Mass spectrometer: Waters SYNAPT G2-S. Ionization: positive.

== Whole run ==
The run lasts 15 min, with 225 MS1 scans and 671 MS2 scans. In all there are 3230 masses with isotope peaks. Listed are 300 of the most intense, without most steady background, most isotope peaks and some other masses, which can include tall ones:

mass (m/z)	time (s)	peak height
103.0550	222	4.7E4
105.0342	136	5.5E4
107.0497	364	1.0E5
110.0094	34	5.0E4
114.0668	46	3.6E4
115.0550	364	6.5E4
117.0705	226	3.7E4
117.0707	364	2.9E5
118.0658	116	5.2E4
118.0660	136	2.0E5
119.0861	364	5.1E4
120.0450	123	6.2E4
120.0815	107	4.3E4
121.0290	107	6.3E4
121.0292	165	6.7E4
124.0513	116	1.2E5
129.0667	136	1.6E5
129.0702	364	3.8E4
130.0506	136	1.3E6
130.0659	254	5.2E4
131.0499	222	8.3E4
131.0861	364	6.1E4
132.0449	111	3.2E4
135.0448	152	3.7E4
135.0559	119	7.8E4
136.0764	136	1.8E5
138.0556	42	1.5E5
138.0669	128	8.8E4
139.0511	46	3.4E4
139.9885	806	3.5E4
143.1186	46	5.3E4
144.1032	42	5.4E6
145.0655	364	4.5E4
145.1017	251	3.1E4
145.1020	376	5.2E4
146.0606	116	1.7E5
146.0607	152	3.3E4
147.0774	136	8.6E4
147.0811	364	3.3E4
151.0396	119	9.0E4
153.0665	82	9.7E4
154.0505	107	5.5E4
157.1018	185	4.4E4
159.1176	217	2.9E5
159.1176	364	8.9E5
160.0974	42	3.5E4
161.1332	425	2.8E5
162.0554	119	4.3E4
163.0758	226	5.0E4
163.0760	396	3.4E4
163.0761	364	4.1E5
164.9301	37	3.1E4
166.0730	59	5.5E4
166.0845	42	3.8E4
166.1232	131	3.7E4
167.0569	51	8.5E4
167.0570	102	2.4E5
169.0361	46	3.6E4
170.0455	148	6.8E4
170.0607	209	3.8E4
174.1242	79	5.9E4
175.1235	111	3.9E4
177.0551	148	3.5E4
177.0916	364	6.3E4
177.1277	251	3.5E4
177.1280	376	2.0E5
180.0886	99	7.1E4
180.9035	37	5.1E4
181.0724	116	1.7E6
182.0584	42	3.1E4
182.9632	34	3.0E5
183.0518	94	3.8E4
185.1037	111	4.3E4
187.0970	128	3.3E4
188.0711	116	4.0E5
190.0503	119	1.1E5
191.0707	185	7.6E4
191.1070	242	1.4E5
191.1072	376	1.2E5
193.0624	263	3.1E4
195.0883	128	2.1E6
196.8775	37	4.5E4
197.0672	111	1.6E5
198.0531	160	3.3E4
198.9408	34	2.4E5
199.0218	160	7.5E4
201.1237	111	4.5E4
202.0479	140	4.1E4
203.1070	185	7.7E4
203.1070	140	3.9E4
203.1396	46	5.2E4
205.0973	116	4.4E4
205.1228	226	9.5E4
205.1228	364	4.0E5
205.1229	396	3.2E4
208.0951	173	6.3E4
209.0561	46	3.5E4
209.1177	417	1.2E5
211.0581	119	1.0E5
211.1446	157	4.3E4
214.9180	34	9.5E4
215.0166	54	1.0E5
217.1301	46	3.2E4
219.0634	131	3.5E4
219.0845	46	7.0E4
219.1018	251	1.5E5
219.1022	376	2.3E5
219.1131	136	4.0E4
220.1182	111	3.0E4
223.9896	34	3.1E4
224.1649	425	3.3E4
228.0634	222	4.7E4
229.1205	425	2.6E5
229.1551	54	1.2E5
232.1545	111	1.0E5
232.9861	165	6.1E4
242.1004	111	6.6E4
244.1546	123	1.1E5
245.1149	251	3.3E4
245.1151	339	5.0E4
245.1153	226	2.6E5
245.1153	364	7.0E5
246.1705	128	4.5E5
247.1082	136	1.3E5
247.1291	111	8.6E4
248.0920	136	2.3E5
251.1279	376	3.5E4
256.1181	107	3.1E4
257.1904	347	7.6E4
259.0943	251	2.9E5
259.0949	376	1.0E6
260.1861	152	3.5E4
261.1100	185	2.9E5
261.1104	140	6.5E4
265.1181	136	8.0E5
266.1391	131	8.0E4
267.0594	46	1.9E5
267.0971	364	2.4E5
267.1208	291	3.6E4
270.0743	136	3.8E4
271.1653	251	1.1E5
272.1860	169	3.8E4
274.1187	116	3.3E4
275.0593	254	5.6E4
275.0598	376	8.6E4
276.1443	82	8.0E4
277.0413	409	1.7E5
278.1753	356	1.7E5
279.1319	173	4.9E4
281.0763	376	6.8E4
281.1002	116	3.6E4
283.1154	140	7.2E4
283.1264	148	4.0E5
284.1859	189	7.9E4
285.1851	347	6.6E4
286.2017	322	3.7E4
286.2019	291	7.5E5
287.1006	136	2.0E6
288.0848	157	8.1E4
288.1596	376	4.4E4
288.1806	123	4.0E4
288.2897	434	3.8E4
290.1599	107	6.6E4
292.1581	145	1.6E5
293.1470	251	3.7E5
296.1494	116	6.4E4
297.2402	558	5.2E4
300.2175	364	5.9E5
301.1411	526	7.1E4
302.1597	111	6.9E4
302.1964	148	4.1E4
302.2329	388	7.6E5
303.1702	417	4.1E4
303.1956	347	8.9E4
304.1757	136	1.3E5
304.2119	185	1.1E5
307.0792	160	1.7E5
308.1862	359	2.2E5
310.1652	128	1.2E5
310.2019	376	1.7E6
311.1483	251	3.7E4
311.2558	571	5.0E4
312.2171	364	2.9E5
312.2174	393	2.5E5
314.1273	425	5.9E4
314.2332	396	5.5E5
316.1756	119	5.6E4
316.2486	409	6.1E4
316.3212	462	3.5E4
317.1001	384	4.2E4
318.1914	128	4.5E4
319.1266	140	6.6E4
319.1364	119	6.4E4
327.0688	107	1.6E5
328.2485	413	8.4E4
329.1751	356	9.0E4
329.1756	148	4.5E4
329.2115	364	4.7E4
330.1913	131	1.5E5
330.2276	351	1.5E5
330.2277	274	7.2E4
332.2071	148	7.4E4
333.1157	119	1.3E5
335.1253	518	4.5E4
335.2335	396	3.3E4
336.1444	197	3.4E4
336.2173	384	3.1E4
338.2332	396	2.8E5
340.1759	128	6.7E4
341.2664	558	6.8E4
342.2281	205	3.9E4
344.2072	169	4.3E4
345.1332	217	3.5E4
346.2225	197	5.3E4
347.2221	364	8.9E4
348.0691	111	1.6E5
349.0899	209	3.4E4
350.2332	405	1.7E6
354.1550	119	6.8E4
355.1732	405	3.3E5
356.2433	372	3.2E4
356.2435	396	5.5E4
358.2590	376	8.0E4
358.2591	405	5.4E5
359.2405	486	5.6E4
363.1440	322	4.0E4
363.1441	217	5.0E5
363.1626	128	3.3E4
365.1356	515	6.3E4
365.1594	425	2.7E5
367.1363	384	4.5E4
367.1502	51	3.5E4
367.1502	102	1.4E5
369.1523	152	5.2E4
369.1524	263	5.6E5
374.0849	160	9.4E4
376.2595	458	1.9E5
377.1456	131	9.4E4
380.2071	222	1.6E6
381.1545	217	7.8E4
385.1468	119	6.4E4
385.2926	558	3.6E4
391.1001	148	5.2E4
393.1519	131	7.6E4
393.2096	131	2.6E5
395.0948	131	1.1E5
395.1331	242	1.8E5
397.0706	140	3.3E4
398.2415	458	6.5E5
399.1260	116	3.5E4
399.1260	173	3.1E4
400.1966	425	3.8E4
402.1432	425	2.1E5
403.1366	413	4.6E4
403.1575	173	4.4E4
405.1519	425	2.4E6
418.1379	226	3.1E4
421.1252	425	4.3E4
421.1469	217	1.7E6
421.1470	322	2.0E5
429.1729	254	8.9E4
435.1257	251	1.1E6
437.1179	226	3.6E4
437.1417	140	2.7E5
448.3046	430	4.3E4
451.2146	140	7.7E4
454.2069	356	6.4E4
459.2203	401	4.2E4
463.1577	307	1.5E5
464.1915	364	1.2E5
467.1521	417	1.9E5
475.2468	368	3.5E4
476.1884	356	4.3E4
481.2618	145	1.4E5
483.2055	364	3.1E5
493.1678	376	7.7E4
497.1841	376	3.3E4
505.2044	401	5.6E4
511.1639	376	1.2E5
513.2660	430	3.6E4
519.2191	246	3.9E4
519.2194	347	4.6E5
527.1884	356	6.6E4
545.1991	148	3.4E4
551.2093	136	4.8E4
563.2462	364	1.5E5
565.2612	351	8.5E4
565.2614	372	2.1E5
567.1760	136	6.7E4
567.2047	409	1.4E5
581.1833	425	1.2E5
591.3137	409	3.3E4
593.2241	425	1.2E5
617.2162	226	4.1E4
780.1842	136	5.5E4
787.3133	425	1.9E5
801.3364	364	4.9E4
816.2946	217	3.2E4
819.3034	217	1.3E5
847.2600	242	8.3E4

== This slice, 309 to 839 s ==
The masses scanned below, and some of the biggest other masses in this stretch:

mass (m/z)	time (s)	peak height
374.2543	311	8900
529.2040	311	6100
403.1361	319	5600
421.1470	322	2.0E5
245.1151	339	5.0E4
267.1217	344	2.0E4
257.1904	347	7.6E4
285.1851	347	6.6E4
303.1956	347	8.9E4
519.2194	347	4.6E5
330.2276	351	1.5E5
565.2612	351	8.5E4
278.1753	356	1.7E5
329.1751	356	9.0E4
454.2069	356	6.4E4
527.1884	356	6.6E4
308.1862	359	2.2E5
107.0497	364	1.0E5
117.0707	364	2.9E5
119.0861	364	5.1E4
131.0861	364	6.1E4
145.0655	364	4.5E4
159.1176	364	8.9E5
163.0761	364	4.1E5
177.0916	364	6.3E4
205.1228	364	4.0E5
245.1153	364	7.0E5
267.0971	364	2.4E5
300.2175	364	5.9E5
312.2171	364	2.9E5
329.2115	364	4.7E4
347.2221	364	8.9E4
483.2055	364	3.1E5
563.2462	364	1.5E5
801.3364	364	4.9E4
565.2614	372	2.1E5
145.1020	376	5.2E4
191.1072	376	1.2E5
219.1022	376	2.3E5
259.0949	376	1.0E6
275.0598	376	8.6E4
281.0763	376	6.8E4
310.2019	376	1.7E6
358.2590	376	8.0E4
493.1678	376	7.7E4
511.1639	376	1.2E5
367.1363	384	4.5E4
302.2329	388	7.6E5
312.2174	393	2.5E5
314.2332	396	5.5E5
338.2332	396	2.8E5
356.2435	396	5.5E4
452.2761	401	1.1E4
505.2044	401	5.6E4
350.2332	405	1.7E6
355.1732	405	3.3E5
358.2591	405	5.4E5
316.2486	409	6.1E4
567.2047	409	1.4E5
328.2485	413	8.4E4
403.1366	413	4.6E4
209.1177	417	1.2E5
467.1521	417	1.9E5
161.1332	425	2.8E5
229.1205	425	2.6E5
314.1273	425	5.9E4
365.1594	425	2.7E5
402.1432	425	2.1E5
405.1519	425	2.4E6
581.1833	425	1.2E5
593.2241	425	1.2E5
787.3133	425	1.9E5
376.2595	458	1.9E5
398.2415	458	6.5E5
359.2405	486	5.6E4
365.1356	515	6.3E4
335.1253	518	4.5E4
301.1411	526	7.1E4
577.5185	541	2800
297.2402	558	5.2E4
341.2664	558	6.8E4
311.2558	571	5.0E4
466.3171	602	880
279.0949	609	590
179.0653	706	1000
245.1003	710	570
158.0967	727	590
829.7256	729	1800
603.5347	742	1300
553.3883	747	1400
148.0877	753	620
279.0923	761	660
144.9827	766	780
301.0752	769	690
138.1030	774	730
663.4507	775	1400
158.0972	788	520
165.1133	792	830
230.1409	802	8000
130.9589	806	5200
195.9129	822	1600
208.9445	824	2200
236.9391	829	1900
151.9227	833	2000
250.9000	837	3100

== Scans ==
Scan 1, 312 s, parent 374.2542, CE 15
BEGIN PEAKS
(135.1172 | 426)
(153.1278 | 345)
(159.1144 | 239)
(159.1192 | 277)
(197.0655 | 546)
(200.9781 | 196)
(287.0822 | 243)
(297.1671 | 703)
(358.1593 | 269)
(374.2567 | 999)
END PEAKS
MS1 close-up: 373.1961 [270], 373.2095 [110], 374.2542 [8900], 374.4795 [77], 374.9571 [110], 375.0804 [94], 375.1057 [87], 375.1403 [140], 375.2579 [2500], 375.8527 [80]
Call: Low-mass fragments fit 135.1172 C10H15+.

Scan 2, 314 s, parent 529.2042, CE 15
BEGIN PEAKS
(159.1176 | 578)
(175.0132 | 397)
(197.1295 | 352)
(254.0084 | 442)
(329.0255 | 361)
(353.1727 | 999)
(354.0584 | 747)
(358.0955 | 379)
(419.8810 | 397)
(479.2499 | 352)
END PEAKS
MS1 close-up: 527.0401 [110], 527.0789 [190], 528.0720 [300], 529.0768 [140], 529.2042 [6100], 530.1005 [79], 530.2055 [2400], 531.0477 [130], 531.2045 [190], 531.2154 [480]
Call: Ion formula probably C26H34NaO10+. This scan alone may not settle the call. Some main peaks are unassigned, so the spectrum may be mixed.

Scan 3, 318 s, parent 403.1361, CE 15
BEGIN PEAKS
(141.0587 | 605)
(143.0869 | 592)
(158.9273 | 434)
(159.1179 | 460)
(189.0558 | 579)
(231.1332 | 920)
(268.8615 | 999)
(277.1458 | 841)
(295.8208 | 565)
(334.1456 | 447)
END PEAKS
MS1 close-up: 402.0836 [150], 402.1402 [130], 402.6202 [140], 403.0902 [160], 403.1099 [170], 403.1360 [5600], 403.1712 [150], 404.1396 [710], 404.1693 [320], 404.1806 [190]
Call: Ion formula probably C19H24NaO8+. This ion alone may not settle the call. Some main peaks are unassigned, so the spectrum may be mixed.

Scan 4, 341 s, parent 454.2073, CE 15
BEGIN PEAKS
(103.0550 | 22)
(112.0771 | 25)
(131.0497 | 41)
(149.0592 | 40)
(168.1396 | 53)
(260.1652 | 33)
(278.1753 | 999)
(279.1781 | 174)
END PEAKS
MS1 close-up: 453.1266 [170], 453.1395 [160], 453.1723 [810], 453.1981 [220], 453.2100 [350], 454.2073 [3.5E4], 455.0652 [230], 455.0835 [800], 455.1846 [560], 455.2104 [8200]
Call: Ion C22H32NO9+, likely [M+H]+ of C22H31NO9; structure open.
Possible structures for C22H31NO9 [M+H]+ (probability):
- O=C(O)C1OC(Oc2cc(CCCCC(=O)N3CCCCC3)ccc2O)C(O)C(O)C1O (in silico): 0.08
- O=C(O)C1OC(Oc2ccc(CCCCC(=O)N3CCCCC3)cc2O)C(O)C(O)C1O (in silico): 0.08
- not listed: 0.84
Assigned peaks:
- 278.1753 C16H24NO3+
- 168.1396 C10H18NO+
- 149.0592 C9H9O2+
- 131.0497 C9H7O+

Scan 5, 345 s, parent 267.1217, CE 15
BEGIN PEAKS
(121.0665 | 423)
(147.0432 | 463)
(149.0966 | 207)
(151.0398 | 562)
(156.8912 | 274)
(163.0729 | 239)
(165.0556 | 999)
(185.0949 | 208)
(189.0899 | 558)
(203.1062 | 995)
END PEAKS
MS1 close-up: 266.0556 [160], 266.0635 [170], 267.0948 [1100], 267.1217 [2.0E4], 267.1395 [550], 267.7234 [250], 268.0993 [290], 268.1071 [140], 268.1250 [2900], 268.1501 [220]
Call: Ion formula C14H19O5+; adduct and structure open.
Possible structures for C14H18O5 [M+H]+ (probability):
- 6-(2,5-dimethoxyphenyl)-6-oxohexanoic acid, COc1ccc(OC)c(C(=O)CCCCC(=O)O)c1: 0.10
- 6-(2,3-dimethoxyphenyl)-6-oxohexanoic acid, COc1cccc(C(=O)CCCCC(=O)O)c1OC: 0.06
- 6-(3,5-dimethoxyphenyl)-6-oxohexanoic acid, COc1cc(OC)cc(C(=O)CCCCC(=O)O)c1: 0.06
- not listed: 0.78
Assigned peaks:
- 203.1062 C13H15O2+ (CH2O2 + H2O lost)
- 189.0899 C12H13O2+ (C2H6O3 lost)
- 185.0949 C13H13O+
- 165.0556 C9H9O3+
- 151.0398 C8H7O3+
- 149.0966 C10H13O+
- 147.0432 C9H7O2+

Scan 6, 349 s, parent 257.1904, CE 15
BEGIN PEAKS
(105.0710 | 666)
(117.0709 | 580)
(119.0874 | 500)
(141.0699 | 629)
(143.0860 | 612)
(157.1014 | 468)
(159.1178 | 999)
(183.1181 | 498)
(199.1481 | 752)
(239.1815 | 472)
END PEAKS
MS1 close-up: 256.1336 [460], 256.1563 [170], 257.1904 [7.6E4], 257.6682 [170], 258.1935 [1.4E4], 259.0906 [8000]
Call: Ion formula C18H25O+; adduct and structure open.
Assigned peaks:
- 239.1815 C18H23+ (H2O lost)
- 199.1481 C15H19+ (C3H6O lost)
- 183.1181 C14H15+ (C4H10O lost)
- 159.1178 C12H15+ (C6H10O lost)
- 157.1014 C12H13+
- 143.0860 C11H11+
- 141.0699 C11H9+
- 117.0709 C9H9+
- 105.0710 C8H9+

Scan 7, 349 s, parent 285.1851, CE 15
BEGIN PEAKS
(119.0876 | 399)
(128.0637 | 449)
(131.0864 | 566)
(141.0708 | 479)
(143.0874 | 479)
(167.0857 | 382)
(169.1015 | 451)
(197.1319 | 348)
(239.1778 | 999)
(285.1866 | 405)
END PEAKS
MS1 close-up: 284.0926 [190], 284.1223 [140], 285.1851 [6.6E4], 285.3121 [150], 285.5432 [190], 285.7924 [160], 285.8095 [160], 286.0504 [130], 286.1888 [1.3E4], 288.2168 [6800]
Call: Ion formula C19H25O2+; adduct and structure open.
Assigned peaks:
- 285.1866 precursor
- 239.1778 C18H23+ (CH2O2 lost)
- 197.1319 C15H17+ (C4H8O2 lost)
- 169.1015 C13H13+
- 167.0857 C13H11+
- 141.0708 C11H9+
- 131.0864 C10H11+

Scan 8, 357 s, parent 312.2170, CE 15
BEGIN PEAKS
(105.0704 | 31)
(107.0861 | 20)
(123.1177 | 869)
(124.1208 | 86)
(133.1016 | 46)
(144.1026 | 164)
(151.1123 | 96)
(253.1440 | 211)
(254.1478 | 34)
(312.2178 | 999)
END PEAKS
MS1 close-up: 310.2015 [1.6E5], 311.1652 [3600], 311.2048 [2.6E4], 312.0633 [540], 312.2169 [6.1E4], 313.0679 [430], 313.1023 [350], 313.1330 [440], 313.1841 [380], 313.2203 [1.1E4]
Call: Ion formula C17H30NO4+; adduct and structure open.
Possible structures for C17H29NO4 [M+H]+ (probability):
- CC(C)=CCCC(C)=CC(=O)OC(CC(=O)[O-])C[N+](C)(C)C: 0.23
- not listed: 0.77
Assigned peaks:
- 312.2178 precursor
- 253.1440 C14H21O4+ (C3H9N lost)
- 151.1123 C10H15O+
- 144.1026 C7H14NO2+
- 133.1016 C10H13+
- 123.1177 C9H15+

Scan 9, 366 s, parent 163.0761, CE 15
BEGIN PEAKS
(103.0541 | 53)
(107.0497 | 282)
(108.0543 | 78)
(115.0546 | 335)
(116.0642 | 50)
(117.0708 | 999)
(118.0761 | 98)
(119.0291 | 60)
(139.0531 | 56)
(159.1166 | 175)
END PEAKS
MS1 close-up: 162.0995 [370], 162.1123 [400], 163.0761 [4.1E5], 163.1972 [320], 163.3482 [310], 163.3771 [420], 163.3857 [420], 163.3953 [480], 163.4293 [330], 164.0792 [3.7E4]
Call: Ion formula C10H11O2+; adduct and structure open. Possibly formed in the source.
Assigned peaks:
- 117.0708 C9H9+ (CH2O2 lost)
- 115.0546 C9H7+ (CH4O2 lost)
- 107.0497 C7H7O+ (C3H4O lost)
- 103.0541 C8H7+ (C2H4O2 lost)

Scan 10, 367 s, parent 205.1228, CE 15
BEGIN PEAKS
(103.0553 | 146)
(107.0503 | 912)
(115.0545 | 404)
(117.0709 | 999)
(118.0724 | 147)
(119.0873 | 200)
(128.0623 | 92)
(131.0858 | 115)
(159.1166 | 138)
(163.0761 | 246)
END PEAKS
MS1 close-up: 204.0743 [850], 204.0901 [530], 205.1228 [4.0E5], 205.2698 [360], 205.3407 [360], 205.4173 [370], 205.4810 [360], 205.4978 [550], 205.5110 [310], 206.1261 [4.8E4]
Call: Ion formula C13H17O2+; adduct and structure open. Class: Phenylpropanoic acids.
Assigned peaks:
- 163.0761 C10H11O2+ (C3H6 lost)
- 159.1166 C12H15+ (CH2O2 lost)
- 131.0858 C10H11+ (C3H6O2 lost)
- 117.0709 C9H9+ (C4H8O2 lost)
- 115.0545 C9H7+ (C4H10O2 lost)
- 107.0503 C7H7O+ (C6H10O lost)
- 103.0553 C8H7+

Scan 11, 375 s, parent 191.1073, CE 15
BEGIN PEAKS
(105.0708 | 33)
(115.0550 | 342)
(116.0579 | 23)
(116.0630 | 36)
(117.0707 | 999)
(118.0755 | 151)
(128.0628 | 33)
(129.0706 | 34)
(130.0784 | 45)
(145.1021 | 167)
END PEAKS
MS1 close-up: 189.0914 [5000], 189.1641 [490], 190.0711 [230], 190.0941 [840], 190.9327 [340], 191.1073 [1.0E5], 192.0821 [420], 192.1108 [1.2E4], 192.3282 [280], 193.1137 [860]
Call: Ion formula C12H15O2+; adduct and structure open.
Assigned peaks:
- 145.1021 C11H13+ (CH2O2 lost)
- 117.0707 C9H9+ (C3H6O2 lost)
- 115.0550 C9H7+ (C3H8O2 lost)

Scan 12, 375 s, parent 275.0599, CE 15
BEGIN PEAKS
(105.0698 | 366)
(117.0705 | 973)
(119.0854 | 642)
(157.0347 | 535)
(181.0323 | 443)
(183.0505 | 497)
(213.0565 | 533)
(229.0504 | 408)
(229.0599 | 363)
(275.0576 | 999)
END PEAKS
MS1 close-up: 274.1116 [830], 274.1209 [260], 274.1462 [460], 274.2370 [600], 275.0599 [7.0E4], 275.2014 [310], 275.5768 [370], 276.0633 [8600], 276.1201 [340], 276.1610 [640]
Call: Low-mass fragments fit 117.0705 C9H9+, 105.0698 C8H9+.

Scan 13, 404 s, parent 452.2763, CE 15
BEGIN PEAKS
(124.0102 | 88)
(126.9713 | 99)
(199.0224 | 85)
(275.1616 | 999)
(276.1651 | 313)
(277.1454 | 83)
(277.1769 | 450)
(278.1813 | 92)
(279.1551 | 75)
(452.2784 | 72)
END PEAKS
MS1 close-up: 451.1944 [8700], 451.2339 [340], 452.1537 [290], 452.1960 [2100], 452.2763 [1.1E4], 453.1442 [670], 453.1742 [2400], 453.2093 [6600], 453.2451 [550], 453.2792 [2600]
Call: Ion formula C26H39NNaO4+; adduct and structure open. This ion alone may not settle the call.
Assigned peaks:
- 452.2784 precursor
- 279.1551 C14H24NaO4+
- 277.1769 C15H26NaO3+
- 277.1454 C16H21O4+
- 275.1616 C15H24NaO3+

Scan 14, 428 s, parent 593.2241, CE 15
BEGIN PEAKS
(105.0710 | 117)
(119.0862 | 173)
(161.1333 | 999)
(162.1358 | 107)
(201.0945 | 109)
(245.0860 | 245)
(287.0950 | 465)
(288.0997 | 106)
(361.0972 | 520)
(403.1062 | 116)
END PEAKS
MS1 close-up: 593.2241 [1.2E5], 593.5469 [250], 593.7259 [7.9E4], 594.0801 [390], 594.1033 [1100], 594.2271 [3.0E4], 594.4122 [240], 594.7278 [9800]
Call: Low-mass fragments fit 161.1333 C12H17+, 119.0862 C9H11+, 105.0710 C8H9+.

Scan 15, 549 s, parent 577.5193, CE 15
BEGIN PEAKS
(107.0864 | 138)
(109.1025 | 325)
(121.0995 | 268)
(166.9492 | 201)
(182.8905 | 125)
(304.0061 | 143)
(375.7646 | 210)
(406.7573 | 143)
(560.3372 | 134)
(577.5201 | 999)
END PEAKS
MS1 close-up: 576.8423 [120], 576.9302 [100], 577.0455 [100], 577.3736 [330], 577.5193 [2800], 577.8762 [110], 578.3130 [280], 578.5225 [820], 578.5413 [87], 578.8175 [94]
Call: Ion formula probably C37H69O4+.

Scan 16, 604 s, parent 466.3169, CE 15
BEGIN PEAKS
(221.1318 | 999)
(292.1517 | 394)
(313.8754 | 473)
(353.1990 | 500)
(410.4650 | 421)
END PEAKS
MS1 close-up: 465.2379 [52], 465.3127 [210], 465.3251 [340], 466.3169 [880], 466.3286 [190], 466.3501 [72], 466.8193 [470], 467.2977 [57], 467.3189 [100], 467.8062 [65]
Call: Ion formula probably C26H44NO6+.
Assigned peaks:
- 353.1990 C19H29O6+
- 221.1318 C17H17+

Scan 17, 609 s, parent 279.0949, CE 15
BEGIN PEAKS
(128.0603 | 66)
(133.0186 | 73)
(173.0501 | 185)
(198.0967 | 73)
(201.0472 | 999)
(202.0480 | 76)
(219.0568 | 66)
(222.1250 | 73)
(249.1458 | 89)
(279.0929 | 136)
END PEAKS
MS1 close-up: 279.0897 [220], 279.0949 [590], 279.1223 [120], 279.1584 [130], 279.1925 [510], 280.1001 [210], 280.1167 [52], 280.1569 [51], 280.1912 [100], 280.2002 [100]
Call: Tentatively Triphenylphosphine oxide, O=P(c1ccccc1)(c1ccccc1)c1ccccc1 (C18H15OP, [M+H]+). This scan alone may not settle the call. The spectrum may be mixed.
Possible structures for C18H15OP [M+H]+ (probability):
- Triphenylphosphine oxide, O=P(c1ccccc1)(c1ccccc1)c1ccccc1: 0.57
- 4-diphenylphosphanylphenol, Oc1ccc(P(c2ccccc2)c2ccccc2)cc1: 0.03
- 2-(2-phenylphosphanylphenyl)phenol, Oc1ccccc1-c1ccccc1Pc1ccccc1: 0.03
- not listed: 0.37
Assigned peaks:
- 279.0929 precursor
- 201.0472 C12H10OP+ (C6H6 lost)

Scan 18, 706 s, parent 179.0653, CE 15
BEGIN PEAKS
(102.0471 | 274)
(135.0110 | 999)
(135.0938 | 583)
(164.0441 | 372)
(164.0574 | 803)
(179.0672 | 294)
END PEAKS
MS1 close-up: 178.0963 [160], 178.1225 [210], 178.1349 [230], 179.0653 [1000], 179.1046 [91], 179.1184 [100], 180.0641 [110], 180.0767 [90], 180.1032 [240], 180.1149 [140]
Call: Ion formula probably C9H11N2S+. This scan alone may not settle the call. Some main peaks are unassigned, so the spectrum may be mixed.

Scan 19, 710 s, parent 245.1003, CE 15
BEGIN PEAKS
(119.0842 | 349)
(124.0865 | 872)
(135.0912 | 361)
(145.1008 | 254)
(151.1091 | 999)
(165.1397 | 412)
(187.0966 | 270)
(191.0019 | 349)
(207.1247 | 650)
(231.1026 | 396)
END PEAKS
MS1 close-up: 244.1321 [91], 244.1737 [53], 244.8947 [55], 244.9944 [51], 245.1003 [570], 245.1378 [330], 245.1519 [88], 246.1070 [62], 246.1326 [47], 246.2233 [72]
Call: Unknown. The spectrum may be mixed.

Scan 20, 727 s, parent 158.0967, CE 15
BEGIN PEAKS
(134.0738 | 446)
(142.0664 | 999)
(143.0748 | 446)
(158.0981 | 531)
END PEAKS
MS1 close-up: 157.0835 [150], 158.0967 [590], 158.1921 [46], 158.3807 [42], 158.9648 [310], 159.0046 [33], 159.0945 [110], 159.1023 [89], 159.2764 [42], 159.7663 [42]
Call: Ion C11H12N+, likely [M+H]+ of C11H11N; structure open. This scan alone may not settle the call.
Possible structures for C11H11N [M+H]+ (probability):
- 2,4-dimethylquinoline, Cc1cc(C)c2ccccc2n1: 0.16
- 2,6-Dimethylquinoline, Cc1ccc2nc(C)ccc2c1: 0.08
- not listed: 0.76
Assigned peaks:
- 158.0981 precursor
- 142.0664 C10H8N+ (CH4 lost)

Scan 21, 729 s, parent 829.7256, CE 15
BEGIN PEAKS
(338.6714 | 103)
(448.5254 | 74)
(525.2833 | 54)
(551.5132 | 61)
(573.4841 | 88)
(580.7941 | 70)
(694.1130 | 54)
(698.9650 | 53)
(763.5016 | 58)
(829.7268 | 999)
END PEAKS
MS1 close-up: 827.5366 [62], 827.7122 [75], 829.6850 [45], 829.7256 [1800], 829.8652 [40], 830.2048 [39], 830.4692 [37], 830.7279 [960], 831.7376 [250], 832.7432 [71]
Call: Ion formula probably C53H97O6+. This ion alone may not settle the call.

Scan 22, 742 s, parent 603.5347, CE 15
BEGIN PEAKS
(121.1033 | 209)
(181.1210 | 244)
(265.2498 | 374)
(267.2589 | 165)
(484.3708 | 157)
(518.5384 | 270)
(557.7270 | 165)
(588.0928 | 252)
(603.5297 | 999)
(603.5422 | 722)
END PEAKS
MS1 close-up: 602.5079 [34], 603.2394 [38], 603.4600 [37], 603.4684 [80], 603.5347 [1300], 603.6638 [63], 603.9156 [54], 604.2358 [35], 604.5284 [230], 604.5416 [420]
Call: Ion formula probably C39H71O4+.

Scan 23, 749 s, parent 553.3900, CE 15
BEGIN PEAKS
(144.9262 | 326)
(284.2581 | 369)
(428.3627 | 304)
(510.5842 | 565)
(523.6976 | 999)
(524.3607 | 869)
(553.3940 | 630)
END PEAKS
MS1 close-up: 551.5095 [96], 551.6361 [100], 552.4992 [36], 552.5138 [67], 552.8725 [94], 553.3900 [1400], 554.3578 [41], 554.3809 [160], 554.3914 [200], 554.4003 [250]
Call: Ion formula probably C30H58NaO5S+. This scan alone may not settle the call. Some main peaks are unassigned, so the spectrum may be mixed.

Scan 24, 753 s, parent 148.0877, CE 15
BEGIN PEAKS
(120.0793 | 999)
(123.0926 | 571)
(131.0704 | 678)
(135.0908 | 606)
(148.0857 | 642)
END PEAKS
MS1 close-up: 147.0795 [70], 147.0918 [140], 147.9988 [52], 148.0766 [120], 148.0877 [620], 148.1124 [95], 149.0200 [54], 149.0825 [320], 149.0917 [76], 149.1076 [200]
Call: Ion formula probably C8H10N3+. This scan alone may not settle the call. Some main peaks are unassigned, so the spectrum may be mixed.

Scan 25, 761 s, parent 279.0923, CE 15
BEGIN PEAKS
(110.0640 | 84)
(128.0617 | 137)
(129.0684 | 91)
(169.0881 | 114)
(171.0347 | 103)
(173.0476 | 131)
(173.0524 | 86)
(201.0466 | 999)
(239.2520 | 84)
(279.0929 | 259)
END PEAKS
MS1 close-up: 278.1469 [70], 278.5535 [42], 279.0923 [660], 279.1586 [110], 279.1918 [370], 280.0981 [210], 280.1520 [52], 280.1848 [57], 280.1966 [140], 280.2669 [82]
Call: Best structure, with high confidence: Triphenylphosphine oxide, O=P(c1ccccc1)(c1ccccc1)c1ccccc1 (C18H15OP, [M+H]+).
Possible structures for C18H15OP [M+H]+ (probability):
- Triphenylphosphine oxide, O=P(c1ccccc1)(c1ccccc1)c1ccccc1: 0.95
- not listed: 0.05
Assigned peaks:
- 279.0929 precursor
- 201.0466 C12H10OP+ (*P(=O)(c1ccccc1)c1ccccc1)

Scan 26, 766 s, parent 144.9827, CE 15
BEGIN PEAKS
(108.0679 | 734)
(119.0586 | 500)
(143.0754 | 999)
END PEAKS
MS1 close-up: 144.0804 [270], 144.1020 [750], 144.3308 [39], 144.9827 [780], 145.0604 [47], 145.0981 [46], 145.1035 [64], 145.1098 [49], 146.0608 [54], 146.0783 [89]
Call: Ion formula probably C5H2N2NaS+. Some main peaks are unassigned, so the spectrum may be mixed.

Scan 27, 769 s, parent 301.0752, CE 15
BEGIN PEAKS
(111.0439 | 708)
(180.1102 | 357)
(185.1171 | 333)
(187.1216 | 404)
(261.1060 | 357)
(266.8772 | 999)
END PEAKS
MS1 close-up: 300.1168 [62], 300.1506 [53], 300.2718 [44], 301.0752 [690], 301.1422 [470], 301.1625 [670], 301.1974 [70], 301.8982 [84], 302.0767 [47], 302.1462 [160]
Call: Ion formula C18H15NaOP+; adduct and structure open. This ion alone may not settle the call. Some main peaks are unassigned, so the spectrum may be mixed. The spectrum may be mixed.

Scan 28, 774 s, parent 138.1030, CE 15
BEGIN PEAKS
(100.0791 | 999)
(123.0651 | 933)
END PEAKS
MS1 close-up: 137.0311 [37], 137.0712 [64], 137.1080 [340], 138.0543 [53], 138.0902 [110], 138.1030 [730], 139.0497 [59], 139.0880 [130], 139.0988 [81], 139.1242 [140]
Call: Ion formula C7H12N3+; adduct and structure open. This scan alone may not settle the call. Some main peaks are unassigned, so the spectrum may be mixed.

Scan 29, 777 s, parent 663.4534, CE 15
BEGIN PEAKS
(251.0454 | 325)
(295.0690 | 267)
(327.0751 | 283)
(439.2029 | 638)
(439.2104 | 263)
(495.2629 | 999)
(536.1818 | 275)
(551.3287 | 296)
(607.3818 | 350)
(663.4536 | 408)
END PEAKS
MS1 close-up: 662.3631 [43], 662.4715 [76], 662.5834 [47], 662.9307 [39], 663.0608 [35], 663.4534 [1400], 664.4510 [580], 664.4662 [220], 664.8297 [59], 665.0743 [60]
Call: Ion formula C42H64O4P+; adduct and structure open.

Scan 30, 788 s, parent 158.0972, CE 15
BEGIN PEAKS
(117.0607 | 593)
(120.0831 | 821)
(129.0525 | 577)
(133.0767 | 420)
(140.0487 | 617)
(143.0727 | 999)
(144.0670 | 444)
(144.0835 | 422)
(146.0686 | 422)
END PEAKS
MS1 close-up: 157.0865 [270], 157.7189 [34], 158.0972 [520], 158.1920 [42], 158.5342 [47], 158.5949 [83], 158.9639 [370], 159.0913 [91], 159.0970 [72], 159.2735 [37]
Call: Ion formula probably C11H12N+. This scan alone may not settle the call. Some main peaks are unassigned, so the spectrum may be mixed.

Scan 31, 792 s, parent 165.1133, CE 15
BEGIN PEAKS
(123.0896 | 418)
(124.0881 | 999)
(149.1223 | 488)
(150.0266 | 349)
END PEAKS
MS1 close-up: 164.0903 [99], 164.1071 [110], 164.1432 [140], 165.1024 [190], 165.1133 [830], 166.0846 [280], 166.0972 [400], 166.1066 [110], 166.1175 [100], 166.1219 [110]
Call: Ion formula probably C8H13N4+.

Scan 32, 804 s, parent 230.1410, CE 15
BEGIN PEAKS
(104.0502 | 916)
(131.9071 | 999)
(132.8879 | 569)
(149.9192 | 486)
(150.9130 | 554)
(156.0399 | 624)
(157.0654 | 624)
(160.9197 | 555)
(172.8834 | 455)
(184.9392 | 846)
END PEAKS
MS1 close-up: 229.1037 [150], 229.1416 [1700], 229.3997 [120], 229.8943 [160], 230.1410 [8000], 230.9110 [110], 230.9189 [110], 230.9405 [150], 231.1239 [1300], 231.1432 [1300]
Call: No annotation.

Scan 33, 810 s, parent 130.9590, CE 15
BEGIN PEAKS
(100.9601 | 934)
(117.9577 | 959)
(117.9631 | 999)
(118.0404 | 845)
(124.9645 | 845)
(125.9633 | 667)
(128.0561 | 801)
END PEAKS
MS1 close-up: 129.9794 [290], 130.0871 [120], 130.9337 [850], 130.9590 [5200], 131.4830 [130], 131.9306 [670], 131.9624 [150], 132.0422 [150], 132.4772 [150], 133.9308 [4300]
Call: Reads as inorganic or metal-containing ion. This scan alone may not settle the call.

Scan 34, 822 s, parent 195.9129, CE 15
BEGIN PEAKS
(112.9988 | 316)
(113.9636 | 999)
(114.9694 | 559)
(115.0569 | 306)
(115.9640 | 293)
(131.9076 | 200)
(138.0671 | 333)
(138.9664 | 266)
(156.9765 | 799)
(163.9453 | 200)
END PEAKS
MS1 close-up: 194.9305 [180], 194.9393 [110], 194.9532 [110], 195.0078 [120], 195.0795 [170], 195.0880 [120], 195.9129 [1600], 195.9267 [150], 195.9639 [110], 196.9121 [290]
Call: Reads as inorganic or metal-containing ion. This scan alone may not settle the call. The spectrum may be mixed.

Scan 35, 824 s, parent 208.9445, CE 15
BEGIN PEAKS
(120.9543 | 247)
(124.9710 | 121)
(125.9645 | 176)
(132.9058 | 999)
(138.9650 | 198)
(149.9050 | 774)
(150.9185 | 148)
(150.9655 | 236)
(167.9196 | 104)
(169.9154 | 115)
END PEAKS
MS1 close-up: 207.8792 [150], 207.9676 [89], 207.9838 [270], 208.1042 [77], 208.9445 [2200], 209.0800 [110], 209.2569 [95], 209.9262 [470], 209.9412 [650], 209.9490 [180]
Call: Reads as inorganic or metal-containing ion.

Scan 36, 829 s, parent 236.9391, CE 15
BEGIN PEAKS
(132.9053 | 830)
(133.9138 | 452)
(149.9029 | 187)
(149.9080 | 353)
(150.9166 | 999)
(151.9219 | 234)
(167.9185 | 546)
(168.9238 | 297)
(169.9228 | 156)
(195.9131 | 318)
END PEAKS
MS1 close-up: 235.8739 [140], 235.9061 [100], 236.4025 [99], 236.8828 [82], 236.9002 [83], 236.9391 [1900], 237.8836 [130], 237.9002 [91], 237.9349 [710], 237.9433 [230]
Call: Reads as inorganic or metal-containing ion.

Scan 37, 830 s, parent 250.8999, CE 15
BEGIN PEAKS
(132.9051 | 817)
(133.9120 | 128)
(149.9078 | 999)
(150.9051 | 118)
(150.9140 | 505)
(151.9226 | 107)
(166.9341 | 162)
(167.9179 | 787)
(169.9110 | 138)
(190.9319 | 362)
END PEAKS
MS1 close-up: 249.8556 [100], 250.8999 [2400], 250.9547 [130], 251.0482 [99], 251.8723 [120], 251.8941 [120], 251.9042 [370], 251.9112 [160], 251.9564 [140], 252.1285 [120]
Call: Reads as inorganic or metal-containing ion.

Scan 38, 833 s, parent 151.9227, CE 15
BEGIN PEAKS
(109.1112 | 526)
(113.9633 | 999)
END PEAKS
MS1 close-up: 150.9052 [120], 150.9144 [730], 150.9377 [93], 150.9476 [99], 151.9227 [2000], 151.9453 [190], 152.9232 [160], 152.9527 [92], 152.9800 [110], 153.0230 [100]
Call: Reads as inorganic or metal-containing ion. This scan alone may not settle the call.

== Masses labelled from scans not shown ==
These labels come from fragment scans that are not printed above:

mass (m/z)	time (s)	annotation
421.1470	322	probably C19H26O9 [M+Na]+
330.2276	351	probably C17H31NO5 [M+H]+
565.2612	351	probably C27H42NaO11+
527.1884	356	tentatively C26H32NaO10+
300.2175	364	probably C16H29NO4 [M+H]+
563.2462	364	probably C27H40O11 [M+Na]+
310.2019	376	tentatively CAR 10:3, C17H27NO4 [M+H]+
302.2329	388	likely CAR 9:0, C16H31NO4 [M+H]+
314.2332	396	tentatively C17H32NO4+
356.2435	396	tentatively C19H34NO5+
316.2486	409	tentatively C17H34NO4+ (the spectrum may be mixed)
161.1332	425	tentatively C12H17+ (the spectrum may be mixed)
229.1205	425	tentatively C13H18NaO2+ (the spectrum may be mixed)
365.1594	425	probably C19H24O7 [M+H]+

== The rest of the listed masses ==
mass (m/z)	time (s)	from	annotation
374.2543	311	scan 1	no label
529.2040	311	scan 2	tentatively C26H34NaO10+ (the spectrum may be mixed)
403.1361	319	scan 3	tentatively C19H24NaO8+ (the spectrum may be mixed)
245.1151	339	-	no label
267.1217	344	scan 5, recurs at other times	C14H19O5+ (perhaps background, or a peak's tail)
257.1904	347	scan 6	C18H25O+
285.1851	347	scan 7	C19H25O2+
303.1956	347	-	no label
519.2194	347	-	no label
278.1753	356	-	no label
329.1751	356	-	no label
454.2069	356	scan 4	probably C22H31NO9 [M+H]+
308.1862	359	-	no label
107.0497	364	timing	probably an in-source fragment of the molecule that gives 163.0761 (C10H11O2+)
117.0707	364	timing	probably an in-source fragment of the molecule that gives 163.0761 (C10H11O2+)
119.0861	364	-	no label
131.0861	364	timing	probably an in-source fragment of the molecule that gives 205.1228 (C13H17O2+)
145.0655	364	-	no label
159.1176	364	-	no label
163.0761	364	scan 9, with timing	C10H11O2+, probably an in-source fragment of the molecule that gives 205.1228 (C13H17O2+)
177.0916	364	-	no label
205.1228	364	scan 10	C13H17O2+
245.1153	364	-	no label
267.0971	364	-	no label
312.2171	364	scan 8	C17H30NO4+
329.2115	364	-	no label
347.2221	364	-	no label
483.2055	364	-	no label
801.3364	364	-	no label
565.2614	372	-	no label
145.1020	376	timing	probably an in-source fragment of the molecule that gives 191.1072 (C12H15O2+)
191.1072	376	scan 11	C12H15O2+
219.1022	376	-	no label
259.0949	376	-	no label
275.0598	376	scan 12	no label
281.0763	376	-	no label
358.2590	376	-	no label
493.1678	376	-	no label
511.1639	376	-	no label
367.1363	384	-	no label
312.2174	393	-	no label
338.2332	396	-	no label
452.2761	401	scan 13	probably C26H39NNaO4+
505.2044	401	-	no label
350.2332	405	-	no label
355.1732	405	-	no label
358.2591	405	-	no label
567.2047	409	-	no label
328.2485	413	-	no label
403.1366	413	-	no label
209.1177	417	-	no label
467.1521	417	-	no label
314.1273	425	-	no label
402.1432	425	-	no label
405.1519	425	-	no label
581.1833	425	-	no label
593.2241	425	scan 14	no label
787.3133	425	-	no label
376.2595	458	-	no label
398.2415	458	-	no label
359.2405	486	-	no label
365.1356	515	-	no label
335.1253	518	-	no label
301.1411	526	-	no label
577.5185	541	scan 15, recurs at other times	tentatively C37H69O4+ (perhaps background, or a peak's tail)
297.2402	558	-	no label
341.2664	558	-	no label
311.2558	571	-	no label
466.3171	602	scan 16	tentatively C26H44NO6+
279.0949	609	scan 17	tentatively Triphenylphosphine oxide, C18H15OP [M+H]+ (the spectrum may be mixed), usually a lab contaminant
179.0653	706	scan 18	tentatively C9H11N2S+ (the spectrum may be mixed)
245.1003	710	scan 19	no label
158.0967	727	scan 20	probably C11H11N [M+H]+
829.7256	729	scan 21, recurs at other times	tentatively C53H97O6+ (perhaps background, or a peak's tail)
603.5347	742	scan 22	tentatively C39H71O4+
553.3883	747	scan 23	tentatively C30H58NaO5S+ (the spectrum may be mixed)
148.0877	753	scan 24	tentatively C8H10N3+ (the spectrum may be mixed)
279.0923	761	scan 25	Triphenylphosphine oxide, C18H15OP [M+H]+, usually a lab contaminant
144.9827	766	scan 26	tentatively C5H2N2NaS+ (the spectrum may be mixed)
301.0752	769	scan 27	probably C18H15NaOP+ (the spectrum may be mixed)
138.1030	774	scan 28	probably C7H12N3+ (the spectrum may be mixed)
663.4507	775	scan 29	probably C42H64O4P+
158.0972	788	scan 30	tentatively C11H12N+ (the spectrum may be mixed)
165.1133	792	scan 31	tentatively C8H13N4+
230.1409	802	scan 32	no label
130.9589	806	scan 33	probably an inorganic or metal-containing ion
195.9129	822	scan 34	probably an inorganic or metal-containing ion
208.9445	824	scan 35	probably an inorganic or metal-containing ion
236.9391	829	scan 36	probably an inorganic or metal-containing ion
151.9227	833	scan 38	probably an inorganic or metal-containing ion
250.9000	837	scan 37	probably an inorganic or metal-containing ion